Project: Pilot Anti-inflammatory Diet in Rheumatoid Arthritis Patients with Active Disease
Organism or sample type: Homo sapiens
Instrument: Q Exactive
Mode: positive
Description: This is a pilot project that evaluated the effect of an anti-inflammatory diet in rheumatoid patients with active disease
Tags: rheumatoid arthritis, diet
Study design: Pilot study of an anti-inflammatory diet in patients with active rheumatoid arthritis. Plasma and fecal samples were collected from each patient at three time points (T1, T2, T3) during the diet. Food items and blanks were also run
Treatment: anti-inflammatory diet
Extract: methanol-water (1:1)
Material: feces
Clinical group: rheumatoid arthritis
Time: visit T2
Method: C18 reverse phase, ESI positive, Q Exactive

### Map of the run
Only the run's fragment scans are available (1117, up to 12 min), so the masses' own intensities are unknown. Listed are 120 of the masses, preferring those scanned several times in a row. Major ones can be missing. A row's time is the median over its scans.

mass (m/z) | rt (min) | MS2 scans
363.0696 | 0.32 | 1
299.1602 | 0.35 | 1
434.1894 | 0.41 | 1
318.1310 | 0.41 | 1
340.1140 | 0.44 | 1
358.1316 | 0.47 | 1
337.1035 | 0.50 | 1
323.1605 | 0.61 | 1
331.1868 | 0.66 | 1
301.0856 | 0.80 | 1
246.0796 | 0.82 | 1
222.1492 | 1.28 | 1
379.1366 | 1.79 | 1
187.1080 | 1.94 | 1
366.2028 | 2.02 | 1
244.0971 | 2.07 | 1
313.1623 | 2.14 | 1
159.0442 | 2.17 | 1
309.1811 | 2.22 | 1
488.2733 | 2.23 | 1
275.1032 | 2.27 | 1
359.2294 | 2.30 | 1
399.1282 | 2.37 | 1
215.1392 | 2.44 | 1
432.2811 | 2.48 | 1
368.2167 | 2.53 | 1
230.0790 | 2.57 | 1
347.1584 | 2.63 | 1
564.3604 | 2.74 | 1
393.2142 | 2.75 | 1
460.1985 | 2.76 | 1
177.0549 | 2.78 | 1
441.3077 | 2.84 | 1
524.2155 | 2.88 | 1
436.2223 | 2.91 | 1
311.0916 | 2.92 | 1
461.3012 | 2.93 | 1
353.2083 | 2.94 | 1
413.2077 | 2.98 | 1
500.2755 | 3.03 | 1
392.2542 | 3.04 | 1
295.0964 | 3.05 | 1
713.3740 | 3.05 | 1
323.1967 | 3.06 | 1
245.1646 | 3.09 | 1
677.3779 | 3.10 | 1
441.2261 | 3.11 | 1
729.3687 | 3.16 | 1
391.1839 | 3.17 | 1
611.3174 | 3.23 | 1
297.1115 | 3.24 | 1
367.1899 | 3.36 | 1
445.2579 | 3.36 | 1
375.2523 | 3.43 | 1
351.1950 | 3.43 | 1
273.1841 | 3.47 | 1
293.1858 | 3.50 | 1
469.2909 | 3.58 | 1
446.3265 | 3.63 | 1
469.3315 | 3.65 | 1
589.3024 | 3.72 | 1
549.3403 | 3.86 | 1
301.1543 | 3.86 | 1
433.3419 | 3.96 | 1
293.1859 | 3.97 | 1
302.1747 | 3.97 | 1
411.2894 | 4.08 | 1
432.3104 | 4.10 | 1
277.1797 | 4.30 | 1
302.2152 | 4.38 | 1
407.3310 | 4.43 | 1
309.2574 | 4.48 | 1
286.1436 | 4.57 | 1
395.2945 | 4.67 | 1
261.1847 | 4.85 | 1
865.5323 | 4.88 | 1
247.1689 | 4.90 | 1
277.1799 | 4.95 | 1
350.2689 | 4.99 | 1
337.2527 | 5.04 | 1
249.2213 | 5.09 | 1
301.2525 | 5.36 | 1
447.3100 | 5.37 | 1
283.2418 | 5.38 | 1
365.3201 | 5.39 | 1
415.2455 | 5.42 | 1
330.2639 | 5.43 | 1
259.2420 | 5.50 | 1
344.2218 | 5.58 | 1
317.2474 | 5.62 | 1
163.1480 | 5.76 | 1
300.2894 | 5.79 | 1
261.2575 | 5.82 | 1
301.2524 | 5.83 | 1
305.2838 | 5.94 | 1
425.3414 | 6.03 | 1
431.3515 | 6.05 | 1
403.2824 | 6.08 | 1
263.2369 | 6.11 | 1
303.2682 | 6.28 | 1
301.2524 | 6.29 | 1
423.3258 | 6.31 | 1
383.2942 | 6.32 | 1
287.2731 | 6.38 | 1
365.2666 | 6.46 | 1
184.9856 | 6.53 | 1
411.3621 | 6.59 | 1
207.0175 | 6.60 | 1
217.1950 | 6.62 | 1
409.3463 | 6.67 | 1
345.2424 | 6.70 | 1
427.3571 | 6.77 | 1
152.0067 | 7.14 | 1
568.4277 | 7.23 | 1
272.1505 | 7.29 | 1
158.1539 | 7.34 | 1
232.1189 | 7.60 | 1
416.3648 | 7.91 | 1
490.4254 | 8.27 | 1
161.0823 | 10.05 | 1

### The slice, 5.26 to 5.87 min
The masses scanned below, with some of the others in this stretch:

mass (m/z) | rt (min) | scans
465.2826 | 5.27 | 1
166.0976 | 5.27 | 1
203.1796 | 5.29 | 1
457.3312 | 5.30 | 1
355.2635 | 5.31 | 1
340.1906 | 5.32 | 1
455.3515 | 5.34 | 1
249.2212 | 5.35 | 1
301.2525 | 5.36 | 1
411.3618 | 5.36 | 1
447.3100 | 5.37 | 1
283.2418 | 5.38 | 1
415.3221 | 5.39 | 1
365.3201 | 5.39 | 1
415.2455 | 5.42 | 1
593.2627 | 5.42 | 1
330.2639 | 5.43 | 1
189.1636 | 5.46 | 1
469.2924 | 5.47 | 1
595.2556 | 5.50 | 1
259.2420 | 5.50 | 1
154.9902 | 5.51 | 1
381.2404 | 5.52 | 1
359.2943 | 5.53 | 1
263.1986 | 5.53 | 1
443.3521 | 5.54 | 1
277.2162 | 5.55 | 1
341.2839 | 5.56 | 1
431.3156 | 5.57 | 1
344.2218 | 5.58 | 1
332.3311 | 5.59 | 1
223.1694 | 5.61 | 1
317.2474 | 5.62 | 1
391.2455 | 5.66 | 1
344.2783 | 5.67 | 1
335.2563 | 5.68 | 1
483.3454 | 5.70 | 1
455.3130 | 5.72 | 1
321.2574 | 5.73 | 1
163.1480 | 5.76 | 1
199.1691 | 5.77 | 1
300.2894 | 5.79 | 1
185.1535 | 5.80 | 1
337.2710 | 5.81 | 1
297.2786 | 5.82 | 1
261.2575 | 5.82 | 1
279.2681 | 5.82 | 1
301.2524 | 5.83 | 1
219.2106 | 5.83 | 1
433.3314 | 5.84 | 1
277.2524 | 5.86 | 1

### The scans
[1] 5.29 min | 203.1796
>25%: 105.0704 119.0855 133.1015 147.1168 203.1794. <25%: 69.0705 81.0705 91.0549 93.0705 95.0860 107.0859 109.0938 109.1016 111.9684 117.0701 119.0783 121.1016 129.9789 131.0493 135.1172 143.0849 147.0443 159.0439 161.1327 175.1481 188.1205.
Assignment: The ion is C15H23+. Estimated probability 1.00.
Peak assignments: m/z 69.0705 C5H9+; m/z 81.0705 C6H9+; m/z 91.0549 C7H7+; m/z 93.0705 C7H9+; m/z 95.0860 C7H11+; m/z 105.0704 C8H9+; m/z 107.0859 C8H11+; m/z 109.1016 C8H13+; m/z 117.0701 C9H9+; m/z 119.0855 C9H11+; m/z 121.1016 C9H13+; m/z 133.1015 C10H13+; m/z 135.1172 C10H15+; m/z 147.1168 C11H15+; m/z 161.1327 C12H17+; m/z 175.1481 C13H19+; m/z 203.1794 precursor

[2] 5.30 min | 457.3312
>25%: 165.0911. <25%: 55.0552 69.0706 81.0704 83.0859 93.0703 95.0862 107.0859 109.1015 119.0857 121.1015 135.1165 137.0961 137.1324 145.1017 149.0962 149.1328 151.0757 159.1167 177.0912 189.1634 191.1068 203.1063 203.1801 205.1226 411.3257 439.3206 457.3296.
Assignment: The ion is C29H45O4+. Estimated probability 1.00.
Peak assignments: m/z 55.0552 C4H7+; m/z 69.0706 C5H9+; m/z 81.0704 C6H9+; m/z 83.0859 C6H11+; m/z 93.0703 C7H9+; m/z 95.0862 C7H11+; m/z 107.0859 C8H11+; m/z 109.1015 C8H13+; m/z 119.0857 C9H11+; m/z 121.1015 C9H13+; m/z 135.1165 C10H15+; m/z 137.0961 C9H13O+; m/z 137.1324 C10H17+; m/z 145.1017 C11H13+; m/z 149.0962 C10H13O+; m/z 149.1328 C11H17+; m/z 151.0757 C9H11O2+; m/z 159.1167 C12H15+; m/z 165.0911 C10H13O2+; m/z 177.0912 C11H13O2+; m/z 189.1634 C14H21+; m/z 191.1068 C12H15O2+; m/z 203.1063 C13H15O2+; m/z 203.1801 C15H23+; m/z 205.1226 C13H17O2+; m/z 411.3257 C28H43O2+; m/z 439.3206 C29H43O3+; m/z 457.3296 precursor

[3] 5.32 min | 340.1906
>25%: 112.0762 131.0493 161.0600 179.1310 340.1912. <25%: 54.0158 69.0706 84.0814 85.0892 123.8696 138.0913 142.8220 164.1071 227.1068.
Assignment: The ion is C21H26NO3+. Estimated probability 0.99.
Peak assignments: m/z 69.0706 C5H9+; m/z 84.0814 C5H10N+; m/z 112.0762 C6H10NO+; m/z 131.0493 C9H7O+; m/z 138.0913 C8H12NO+; m/z 161.0600 C10H9O2+; m/z 164.1071 C10H14NO+; m/z 179.1310 C11H17NO+•; m/z 227.1068 C15H15O2+; m/z 340.1912 precursor

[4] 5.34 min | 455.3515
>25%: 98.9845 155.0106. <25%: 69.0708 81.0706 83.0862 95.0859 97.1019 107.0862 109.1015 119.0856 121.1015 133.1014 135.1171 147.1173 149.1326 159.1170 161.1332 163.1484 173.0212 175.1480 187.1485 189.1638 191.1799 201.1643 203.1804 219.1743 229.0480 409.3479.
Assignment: The ion is C30H47O3+. Estimated probability 0.92. Likely class: Prenol lipids.
Peak assignments: m/z 69.0708 C5H9+; m/z 81.0706 C6H9+; m/z 83.0862 C6H11+; m/z 95.0859 C7H11+; m/z 97.1019 C7H13+; m/z 107.0862 C8H11+; m/z 109.1015 C8H13+; m/z 119.0856 C9H11+; m/z 121.1015 C9H13+; m/z 133.1014 C10H13+; m/z 135.1171 C10H15+; m/z 147.1173 C11H15+; m/z 149.1326 C11H17+; m/z 159.1170 C12H15+; m/z 161.1332 C12H17+; m/z 163.1484 C12H19+; m/z 175.1480 C13H19+; m/z 187.1485 C14H19+; m/z 189.1638 C14H21+; m/z 191.1799 C14H23+; m/z 201.1643 C15H21+; m/z 203.1804 C15H23+; m/z 219.1743 C15H23O+; m/z 409.3479 C29H45O+

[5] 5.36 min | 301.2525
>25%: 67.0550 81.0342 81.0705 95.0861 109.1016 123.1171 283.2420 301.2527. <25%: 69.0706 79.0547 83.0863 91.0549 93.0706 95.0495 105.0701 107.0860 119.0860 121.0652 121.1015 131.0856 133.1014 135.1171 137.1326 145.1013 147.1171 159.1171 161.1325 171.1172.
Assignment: The ion is C21H33O+. Estimated probability 0.99.
Peak assignments: m/z 67.0550 C5H7+; m/z 69.0706 C5H9+; m/z 79.0547 C6H7+; m/z 81.0342 C5H5O+; m/z 81.0705 C6H9+; m/z 83.0863 C6H11+; m/z 91.0549 C7H7+; m/z 93.0706 C7H9+; m/z 95.0495 C6H7O+; m/z 95.0861 C7H11+; m/z 105.0701 C8H9+; m/z 107.0860 C8H11+; m/z 109.1016 C8H13+; m/z 119.0860 C9H11+; m/z 121.0652 C8H9O+; m/z 121.1015 C9H13+; m/z 123.1171 C9H15+; m/z 131.0856 C10H11+; m/z 133.1014 C10H13+; m/z 135.1171 C10H15+; m/z 137.1326 C10H17+; m/z 145.1013 C11H13+; m/z 147.1171 C11H15+; m/z 159.1171 C12H15+; m/z 161.1325 C12H17+; m/z 171.1172 C13H15+; m/z 283.2420 C21H31+; m/z 301.2527 precursor

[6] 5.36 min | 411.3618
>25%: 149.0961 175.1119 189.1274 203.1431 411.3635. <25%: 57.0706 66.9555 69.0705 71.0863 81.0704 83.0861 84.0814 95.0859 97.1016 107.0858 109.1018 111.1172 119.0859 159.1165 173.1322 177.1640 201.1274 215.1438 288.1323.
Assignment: The ion is C29H47O+. Estimated probability 0.99. Likely class: Prenol lipids.
Peak assignments: m/z 69.0705 C5H9+; m/z 71.0863 C5H11+; m/z 81.0704 C6H9+; m/z 83.0861 C6H11+; m/z 95.0859 C7H11+; m/z 97.1016 C7H13+; m/z 107.0858 C8H11+; m/z 109.1018 C8H13+; m/z 111.1172 C8H15+; m/z 119.0859 C9H11+; m/z 149.0961 C10H13O+; m/z 159.1165 C12H15+; m/z 173.1322 C13H17+; m/z 175.1119 C12H15O+; m/z 177.1640 C13H21+; m/z 189.1274 C13H17O+; m/z 201.1274 C14H17O+; m/z 203.1431 C14H19O+; m/z 215.1438 C15H19O+; m/z 411.3635 precursor

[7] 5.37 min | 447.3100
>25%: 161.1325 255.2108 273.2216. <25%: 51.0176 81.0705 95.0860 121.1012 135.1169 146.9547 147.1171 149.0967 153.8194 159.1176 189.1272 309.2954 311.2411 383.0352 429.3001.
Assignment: The ion is C27H43O5+. Estimated probability 1.00.
Peak assignments: m/z 81.0705 C6H9+; m/z 95.0860 C7H11+; m/z 121.1012 C9H13+; m/z 135.1169 C10H15+; m/z 147.1171 C11H15+; m/z 149.0967 C10H13O+; m/z 159.1176 C12H15+; m/z 161.1325 C12H17+; m/z 189.1272 C13H17O+; m/z 255.2108 C19H27+; m/z 273.2216 C19H29O+; m/z 429.3001 C27H41O4+

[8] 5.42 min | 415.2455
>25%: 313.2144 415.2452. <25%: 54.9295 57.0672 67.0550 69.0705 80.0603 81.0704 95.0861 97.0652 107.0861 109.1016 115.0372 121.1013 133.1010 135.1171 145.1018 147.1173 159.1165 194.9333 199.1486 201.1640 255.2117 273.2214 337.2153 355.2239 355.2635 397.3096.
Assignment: Ion C23H36NaO5+, likely [M+Na]+ of C23H36O5; structure open. Estimated probability 0.71.
Peak assignments: m/z 67.0550 C5H7+; m/z 69.0705 C5H9+; m/z 81.0704 C6H9+; m/z 95.0861 C7H11+; m/z 97.0652 C6H9O+; m/z 107.0861 C8H11+; m/z 109.1016 C8H13+; m/z 115.0372 C3H8NaO3+; m/z 121.1013 C9H13+; m/z 133.1010 C10H13+; m/z 135.1171 C10H15+; m/z 145.1018 C11H13+; m/z 147.1173 C11H15+; m/z 159.1165 C12H15+; m/z 199.1486 C15H19+; m/z 201.1640 C15H21+; m/z 255.2117 C19H27+; m/z 273.2214 C19H29O+; m/z 313.2144 C19H30NaO2+; m/z 337.2153 C21H30NaO2+; m/z 355.2239 C21H32NaO3+; m/z 415.2452 precursor

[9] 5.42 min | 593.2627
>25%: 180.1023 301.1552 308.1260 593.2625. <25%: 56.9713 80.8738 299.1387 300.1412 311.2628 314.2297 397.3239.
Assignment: Ion formula probably C34H38N2NaO6+. Estimated probability 0.54.
Peak assignments: m/z 180.1023 C10H14NO2+; m/z 299.1387 C17H19N2O3+; m/z 301.1552 C17H21N2O3+; m/z 308.1260 C17H19NNaO3+; m/z 593.2625 precursor

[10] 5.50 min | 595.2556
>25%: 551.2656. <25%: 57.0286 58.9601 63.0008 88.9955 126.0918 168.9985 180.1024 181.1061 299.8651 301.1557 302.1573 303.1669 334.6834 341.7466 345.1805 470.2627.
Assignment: Precursor loses CO2 to 551.2656. Fragments with one fitting formula: 126.0918 C7H12NO+.

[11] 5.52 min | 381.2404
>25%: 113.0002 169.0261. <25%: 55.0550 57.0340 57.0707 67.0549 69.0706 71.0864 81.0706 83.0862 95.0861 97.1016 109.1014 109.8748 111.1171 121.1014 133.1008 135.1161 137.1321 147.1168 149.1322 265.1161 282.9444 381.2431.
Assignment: Ion formula probably C23H34NaO3+. Another ion of the same compound would help confirm this. Estimated probability 0.61.
Peak assignments: m/z 55.0550 C4H7+; m/z 57.0340 C3H5O+; m/z 57.0707 C4H9+; m/z 67.0549 C5H7+; m/z 69.0706 C5H9+; m/z 71.0864 C5H11+; m/z 81.0706 C6H9+; m/z 83.0862 C6H11+; m/z 95.0861 C7H11+; m/z 97.1016 C7H13+; m/z 109.1014 C8H13+; m/z 111.1171 C8H15+; m/z 121.1014 C9H13+; m/z 133.1008 C10H13+; m/z 147.1168 C11H15+; m/z 149.1322 C11H17+; m/z 169.0261 C9H6NaO2+; m/z 381.2431 precursor

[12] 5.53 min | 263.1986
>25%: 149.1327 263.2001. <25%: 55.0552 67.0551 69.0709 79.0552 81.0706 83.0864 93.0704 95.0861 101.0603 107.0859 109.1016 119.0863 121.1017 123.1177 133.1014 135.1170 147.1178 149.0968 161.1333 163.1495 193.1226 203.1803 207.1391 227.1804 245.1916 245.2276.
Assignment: Fragments with one fitting formula: 123.1177 C9H15+, 109.1016 C8H13+, 101.0603 C5H9O2+, 95.0861 C7H11+, 81.0706 C6H9+.

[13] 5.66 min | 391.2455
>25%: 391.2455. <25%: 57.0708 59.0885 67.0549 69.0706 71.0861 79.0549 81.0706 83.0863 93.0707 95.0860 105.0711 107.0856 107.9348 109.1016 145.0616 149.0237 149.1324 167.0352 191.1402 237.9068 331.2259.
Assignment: Ion C21H36NaO5+, likely [M+Na]+ of C21H36O5; structure open. This scan alone may not settle the call. Estimated probability 0.91.
Peak assignments: m/z 57.0708 C4H9+; m/z 67.0549 C5H7+; m/z 69.0706 C5H9+; m/z 71.0861 C5H11+; m/z 79.0549 C6H7+; m/z 81.0706 C6H9+; m/z 83.0863 C6H11+; m/z 93.0707 C7H9+; m/z 95.0860 C7H11+; m/z 105.0711 C8H9+; m/z 107.0856 C8H11+; m/z 109.1016 C8H13+; m/z 149.0237 C8H5O3+; m/z 149.1324 C11H17+; m/z 167.0352 C8H7O4+; m/z 191.1402 C11H20NaO+; m/z 331.2259 C19H32NaO3+; m/z 391.2455 precursor
Ranked candidates for C21H36O5 [M+Na]+: 0.08 [(2R,4R)-2-acetyloxy-1-hydroxyheptadec-16-yn-4-yl] acetate, C#CCCCCCCCCCCCC(CC(CO)OC(C)=O)OC(C)=O; 0.05 1,2r-diacetoxy-4r-hydroxy-n-heptadeca-16-yne, C#CCCCCCCCCCCCC(O)CC(COC(C)=O)OC(C)=O; 0.87 something else

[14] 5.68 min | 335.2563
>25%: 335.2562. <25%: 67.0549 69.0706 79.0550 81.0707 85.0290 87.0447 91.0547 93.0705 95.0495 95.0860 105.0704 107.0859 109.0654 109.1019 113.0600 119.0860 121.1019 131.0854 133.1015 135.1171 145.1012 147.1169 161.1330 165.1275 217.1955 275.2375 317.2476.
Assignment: Precursor loses H2O to 317.2476. Fragments with one fitting formula: 165.1275 C11H17O+, 147.1169 C11H15+, 145.1012 C11H13+, 135.1171 C10H15+, 133.1015 C10H13+, 131.0854 C10H11+, 121.1019 C9H13+, 119.0860 C9H11+, 113.0600 C6H9O2+, 109.1019 C8H13+, 109.0654 C7H9O+, 107.0859 C8H11+, 105.0704 C8H9+, 95.0860 C7H11+, 95.0495 C6H7O+, 93.0705 C7H9+, 91.0547 C7H7+, 87.0447 C4H7O2+, 85.0290 C4H5O2+, 67.0549 C5H7+.

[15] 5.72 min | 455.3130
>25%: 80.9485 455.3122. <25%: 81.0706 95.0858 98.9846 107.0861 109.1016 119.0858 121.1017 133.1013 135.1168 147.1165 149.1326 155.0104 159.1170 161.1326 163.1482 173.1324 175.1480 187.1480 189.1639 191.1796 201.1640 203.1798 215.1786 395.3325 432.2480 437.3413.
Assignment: Ion C27H44NaO4+, likely [M+Na]+ of C27H44O4; structure open. Another ion of the same compound would help confirm this. Estimated probability 0.78.
Peak assignments: m/z 81.0706 C6H9+; m/z 95.0858 C7H11+; m/z 107.0861 C8H11+; m/z 109.1016 C8H13+; m/z 119.0858 C9H11+; m/z 121.1017 C9H13+; m/z 133.1013 C10H13+; m/z 135.1168 C10H15+; m/z 147.1165 C11H15+; m/z 149.1326 C11H17+; m/z 159.1170 C12H15+; m/z 161.1326 C12H17+; m/z 163.1482 C12H19+; m/z 173.1324 C13H17+; m/z 175.1480 C13H19+; m/z 187.1480 C14H19+; m/z 189.1639 C14H21+; m/z 191.1796 C14H23+; m/z 201.1640 C15H21+; m/z 203.1798 C15H23+; m/z 455.3122 precursor

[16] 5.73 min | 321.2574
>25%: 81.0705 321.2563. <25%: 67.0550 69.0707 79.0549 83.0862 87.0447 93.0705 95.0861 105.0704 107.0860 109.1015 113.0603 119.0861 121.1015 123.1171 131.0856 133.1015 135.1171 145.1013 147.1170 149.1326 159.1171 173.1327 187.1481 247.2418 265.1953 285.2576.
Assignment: Precursor loses C4H8 to 265.1953. Candidate ion formulas, none certain: C24H33+ 0.74. If C24H33+: assigned product ions: 265.1953 C20H25+, 187.1481 C14H19+, 173.1327 C13H17+, 159.1171 C12H15+, 149.1326 C11H17+, 147.1170 C11H15+, 145.1013 C11H13+, 135.1171 C10H15+, 133.1015 C10H13+, 131.0856 C10H11+, 123.1171 C9H15+, 121.1015 C9H13+, 119.0861 C9H11+, 109.1015 C8H13+, 107.0860 C8H11+, 105.0704 C8H9+, 95.0861 C7H11+, 93.0705 C7H9+, 83.0862 C6H11+, 81.0705 C6H9+, 79.0549 C6H7+, 69.0707 C5H9+, 67.0550 C5H7+.

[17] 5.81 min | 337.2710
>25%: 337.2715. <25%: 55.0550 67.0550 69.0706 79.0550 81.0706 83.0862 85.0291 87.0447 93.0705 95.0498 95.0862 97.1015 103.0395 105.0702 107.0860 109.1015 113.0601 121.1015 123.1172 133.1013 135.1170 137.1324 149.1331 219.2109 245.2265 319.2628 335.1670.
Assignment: Fragments with one fitting formula: 137.1324 C10H17+, 135.1170 C10H15+, 133.1013 C10H13+, 123.1172 C9H15+, 121.1015 C9H13+, 113.0601 C6H9O2+, 109.1015 C8H13+, 107.0860 C8H11+, 105.0702 C8H9+, 103.0395 C4H7O3+, 97.1015 C7H13+, 95.0862 C7H11+, 95.0498 C6H7O+, 93.0705 C7H9+, 87.0447 C4H7O2+, 85.0291 C4H5O2+, 83.0862 C6H11+, 81.0706 C6H9+, 79.0550 C6H7+, 69.0706 C5H9+. Candidate ion formulas, none certain: C19H38NaO3+ 0.16. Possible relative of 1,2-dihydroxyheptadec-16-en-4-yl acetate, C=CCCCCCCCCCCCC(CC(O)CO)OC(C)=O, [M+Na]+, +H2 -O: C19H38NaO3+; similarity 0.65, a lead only.

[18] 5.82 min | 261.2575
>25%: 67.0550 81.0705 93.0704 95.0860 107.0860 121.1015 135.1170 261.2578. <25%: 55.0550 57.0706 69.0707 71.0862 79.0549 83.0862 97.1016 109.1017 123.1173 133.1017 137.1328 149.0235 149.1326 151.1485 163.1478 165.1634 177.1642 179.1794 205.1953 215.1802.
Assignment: The ion is C19H33+. Estimated probability 1.00.
Peak assignments: m/z 55.0550 C4H7+; m/z 67.0550 C5H7+; m/z 69.0707 C5H9+; m/z 79.0549 C6H7+; m/z 81.0705 C6H9+; m/z 83.0862 C6H11+; m/z 93.0704 C7H9+; m/z 95.0860 C7H11+; m/z 97.1016 C7H13+; m/z 107.0860 C8H11+; m/z 109.1017 C8H13+; m/z 121.1015 C9H13+; m/z 123.1173 C9H15+; m/z 135.1170 C10H15+; m/z 149.1326 C11H17+; m/z 163.1478 C12H19+; m/z 165.1634 C12H21+; m/z 177.1642 C13H21+; m/z 179.1794 C13H23+; m/z 261.2578 precursor

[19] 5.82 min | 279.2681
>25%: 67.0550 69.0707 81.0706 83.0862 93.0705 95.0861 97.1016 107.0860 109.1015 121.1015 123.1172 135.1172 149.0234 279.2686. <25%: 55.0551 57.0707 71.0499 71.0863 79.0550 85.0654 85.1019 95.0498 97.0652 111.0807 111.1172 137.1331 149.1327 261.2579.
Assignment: The ion is C19H35O+. Estimated probability 1.00.
Peak assignments: m/z 55.0551 C4H7+; m/z 57.0707 C4H9+; m/z 67.0550 C5H7+; m/z 69.0707 C5H9+; m/z 71.0499 C4H7O+; m/z 71.0863 C5H11+; m/z 79.0550 C6H7+; m/z 81.0706 C6H9+; m/z 83.0862 C6H11+; m/z 85.0654 C5H9O+; m/z 85.1019 C6H13+; m/z 93.0705 C7H9+; m/z 95.0498 C6H7O+; m/z 95.0861 C7H11+; m/z 97.0652 C6H9O+; m/z 97.1016 C7H13+; m/z 107.0860 C8H11+; m/z 109.1015 C8H13+; m/z 111.0807 C7H11O+; m/z 111.1172 C8H15+; m/z 121.1015 C9H13+; m/z 123.1172 C9H15+; m/z 135.1172 C10H15+; m/z 137.1331 C10H17+; m/z 149.1327 C11H17+; m/z 261.2579 C19H33+; m/z 279.2686 precursor

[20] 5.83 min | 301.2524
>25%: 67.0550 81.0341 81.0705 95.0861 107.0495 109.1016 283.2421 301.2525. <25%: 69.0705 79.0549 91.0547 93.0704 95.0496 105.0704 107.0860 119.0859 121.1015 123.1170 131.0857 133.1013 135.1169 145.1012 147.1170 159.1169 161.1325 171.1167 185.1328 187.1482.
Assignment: The ion is C21H33O+. Estimated probability 0.99.
Peak assignments: m/z 67.0550 C5H7+; m/z 69.0705 C5H9+; m/z 79.0549 C6H7+; m/z 81.0341 C5H5O+; m/z 81.0705 C6H9+; m/z 91.0547 C7H7+; m/z 93.0704 C7H9+; m/z 95.0496 C6H7O+; m/z 95.0861 C7H11+; m/z 105.0704 C8H9+; m/z 107.0495 C7H7O+; m/z 107.0860 C8H11+; m/z 109.1016 C8H13+; m/z 119.0859 C9H11+; m/z 121.1015 C9H13+; m/z 123.1170 C9H15+; m/z 131.0857 C10H11+; m/z 133.1013 C10H13+; m/z 135.1169 C10H15+; m/z 145.1012 C11H13+; m/z 147.1170 C11H15+; m/z 159.1169 C12H15+; m/z 161.1325 C12H17+; m/z 171.1167 C13H15+; m/z 185.1328 C14H17+; m/z 187.1482 C14H19+; m/z 283.2421 C21H31+; m/z 301.2525 precursor
Ranked candidates: 0.44 2-[(1E,8Z,11Z)-heptadeca-1,8,11-trienyl]furan, CCCCCC=CCC=CCCCCCC=Cc1ccco1 as [M+H]+; 0.09 1,4-Epoxy-16-hydroxyheneicos-1,3,12,14-tetraene, CCCCCC(O)C=CC=CCCCCCCCc1ccco1 as [M+H-H2O]+; 0.47 something else

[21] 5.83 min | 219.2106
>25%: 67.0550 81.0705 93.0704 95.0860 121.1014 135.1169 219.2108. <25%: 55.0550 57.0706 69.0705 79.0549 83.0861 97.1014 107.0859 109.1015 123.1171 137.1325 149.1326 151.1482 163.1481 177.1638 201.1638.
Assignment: The ion is C16H27+. Estimated probability 1.00.
Peak assignments: m/z 55.0550 C4H7+; m/z 67.0550 C5H7+; m/z 69.0705 C5H9+; m/z 79.0549 C6H7+; m/z 81.0705 C6H9+; m/z 83.0861 C6H11+; m/z 93.0704 C7H9+; m/z 95.0860 C7H11+; m/z 107.0859 C8H11+; m/z 109.1015 C8H13+; m/z 121.1014 C9H13+; m/z 123.1171 C9H15+; m/z 135.1169 C10H15+; m/z 137.1325 C10H17+; m/z 149.1326 C11H17+; m/z 163.1481 C12H19+; m/z 219.2108 precursor

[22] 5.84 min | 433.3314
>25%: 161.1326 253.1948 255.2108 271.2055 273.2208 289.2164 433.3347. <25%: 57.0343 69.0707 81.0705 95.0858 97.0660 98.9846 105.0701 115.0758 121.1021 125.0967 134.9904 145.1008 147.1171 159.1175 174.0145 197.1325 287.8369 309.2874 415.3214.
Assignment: Ion C27H45O4+, likely [M+H]+ of C27H44O4; structure open. Estimated probability 0.91.
Peak assignments: m/z 69.0707 C5H9+; m/z 81.0705 C6H9+; m/z 95.0858 C7H11+; m/z 105.0701 C8H9+; m/z 115.0758 C6H11O2+; m/z 121.1021 C9H13+; m/z 125.0967 C8H13O+; m/z 145.1008 C11H13+; m/z 147.1171 C11H15+; m/z 159.1175 C12H15+; m/z 161.1326 C12H17+; m/z 197.1325 C15H17+; m/z 255.2108 C19H27+; m/z 271.2055 C19H27O+; m/z 289.2164 C19H29O2+; m/z 415.3214 C27H43O3+; m/z 433.3347 precursor

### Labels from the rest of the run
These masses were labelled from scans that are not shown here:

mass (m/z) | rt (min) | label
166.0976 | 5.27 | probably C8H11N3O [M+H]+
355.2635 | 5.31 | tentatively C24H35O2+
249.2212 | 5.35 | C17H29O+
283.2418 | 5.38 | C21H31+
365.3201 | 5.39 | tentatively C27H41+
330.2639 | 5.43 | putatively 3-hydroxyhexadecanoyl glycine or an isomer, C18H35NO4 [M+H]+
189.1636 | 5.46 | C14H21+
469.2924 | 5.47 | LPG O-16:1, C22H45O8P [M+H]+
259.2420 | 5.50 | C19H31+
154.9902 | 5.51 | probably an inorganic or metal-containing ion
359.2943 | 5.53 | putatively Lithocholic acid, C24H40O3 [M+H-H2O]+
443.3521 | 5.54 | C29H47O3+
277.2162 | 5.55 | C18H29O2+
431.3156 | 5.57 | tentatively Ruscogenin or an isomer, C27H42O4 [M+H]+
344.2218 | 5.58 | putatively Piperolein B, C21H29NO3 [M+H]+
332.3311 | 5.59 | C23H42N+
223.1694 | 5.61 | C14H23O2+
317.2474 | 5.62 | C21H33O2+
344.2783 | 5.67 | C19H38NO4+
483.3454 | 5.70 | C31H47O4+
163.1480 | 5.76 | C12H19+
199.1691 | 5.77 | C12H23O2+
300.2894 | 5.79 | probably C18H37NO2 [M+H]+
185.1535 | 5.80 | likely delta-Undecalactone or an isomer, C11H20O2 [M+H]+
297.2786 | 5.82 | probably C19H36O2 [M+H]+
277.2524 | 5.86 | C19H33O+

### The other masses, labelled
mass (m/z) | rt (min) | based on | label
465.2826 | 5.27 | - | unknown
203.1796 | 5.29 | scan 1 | C15H23+
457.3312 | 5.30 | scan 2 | C29H45O4+
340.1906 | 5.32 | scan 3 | C21H26NO3+
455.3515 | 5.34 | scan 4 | C30H47O3+
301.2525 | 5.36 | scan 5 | C21H33O+
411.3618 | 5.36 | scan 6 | C29H47O+
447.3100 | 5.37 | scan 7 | C27H43O5+
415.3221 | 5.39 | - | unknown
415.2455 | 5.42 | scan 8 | probably C23H36O5 [M+Na]+
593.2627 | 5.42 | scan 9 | tentatively C34H38N2NaO6+
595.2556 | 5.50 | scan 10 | unknown
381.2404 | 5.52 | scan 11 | tentatively C23H34NaO3+
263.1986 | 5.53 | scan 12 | unknown
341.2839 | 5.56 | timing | probably [M+H-2H2O]+ of the molecule that gives 359.2943 (putatively Lithocholic acid)
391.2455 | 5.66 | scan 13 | probably C21H36O5 [M+Na]+
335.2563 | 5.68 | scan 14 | unknown
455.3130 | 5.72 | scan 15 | probably C27H44O4 [M+Na]+
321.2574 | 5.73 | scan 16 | unknown
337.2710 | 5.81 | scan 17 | unknown
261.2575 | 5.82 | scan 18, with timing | probably [M+H-2H2O]+ of the molecule that gives 297.2786 (C19H36O2)
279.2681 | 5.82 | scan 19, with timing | probably [M+H-H2O]+ of the molecule that gives 297.2786 (C19H36O2)
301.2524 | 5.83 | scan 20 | C21H33O+
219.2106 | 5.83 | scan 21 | C16H27+
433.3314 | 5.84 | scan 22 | probably C27H44O4 [M+H]+

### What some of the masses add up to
- At 5.53 min, 2 masses probably come from one molecule, putatively Lithocholic acid (C24H40O3): 359.2943 [M+H-H2O]+ and 341.2839 [M+H-2H2O]+.
- At 5.82 min, 3 masses probably come from one molecule, C19H36O2: 297.2786 [M+H]+, 279.2681 [M+H-H2O]+ and 261.2575 [M+H-2H2O]+.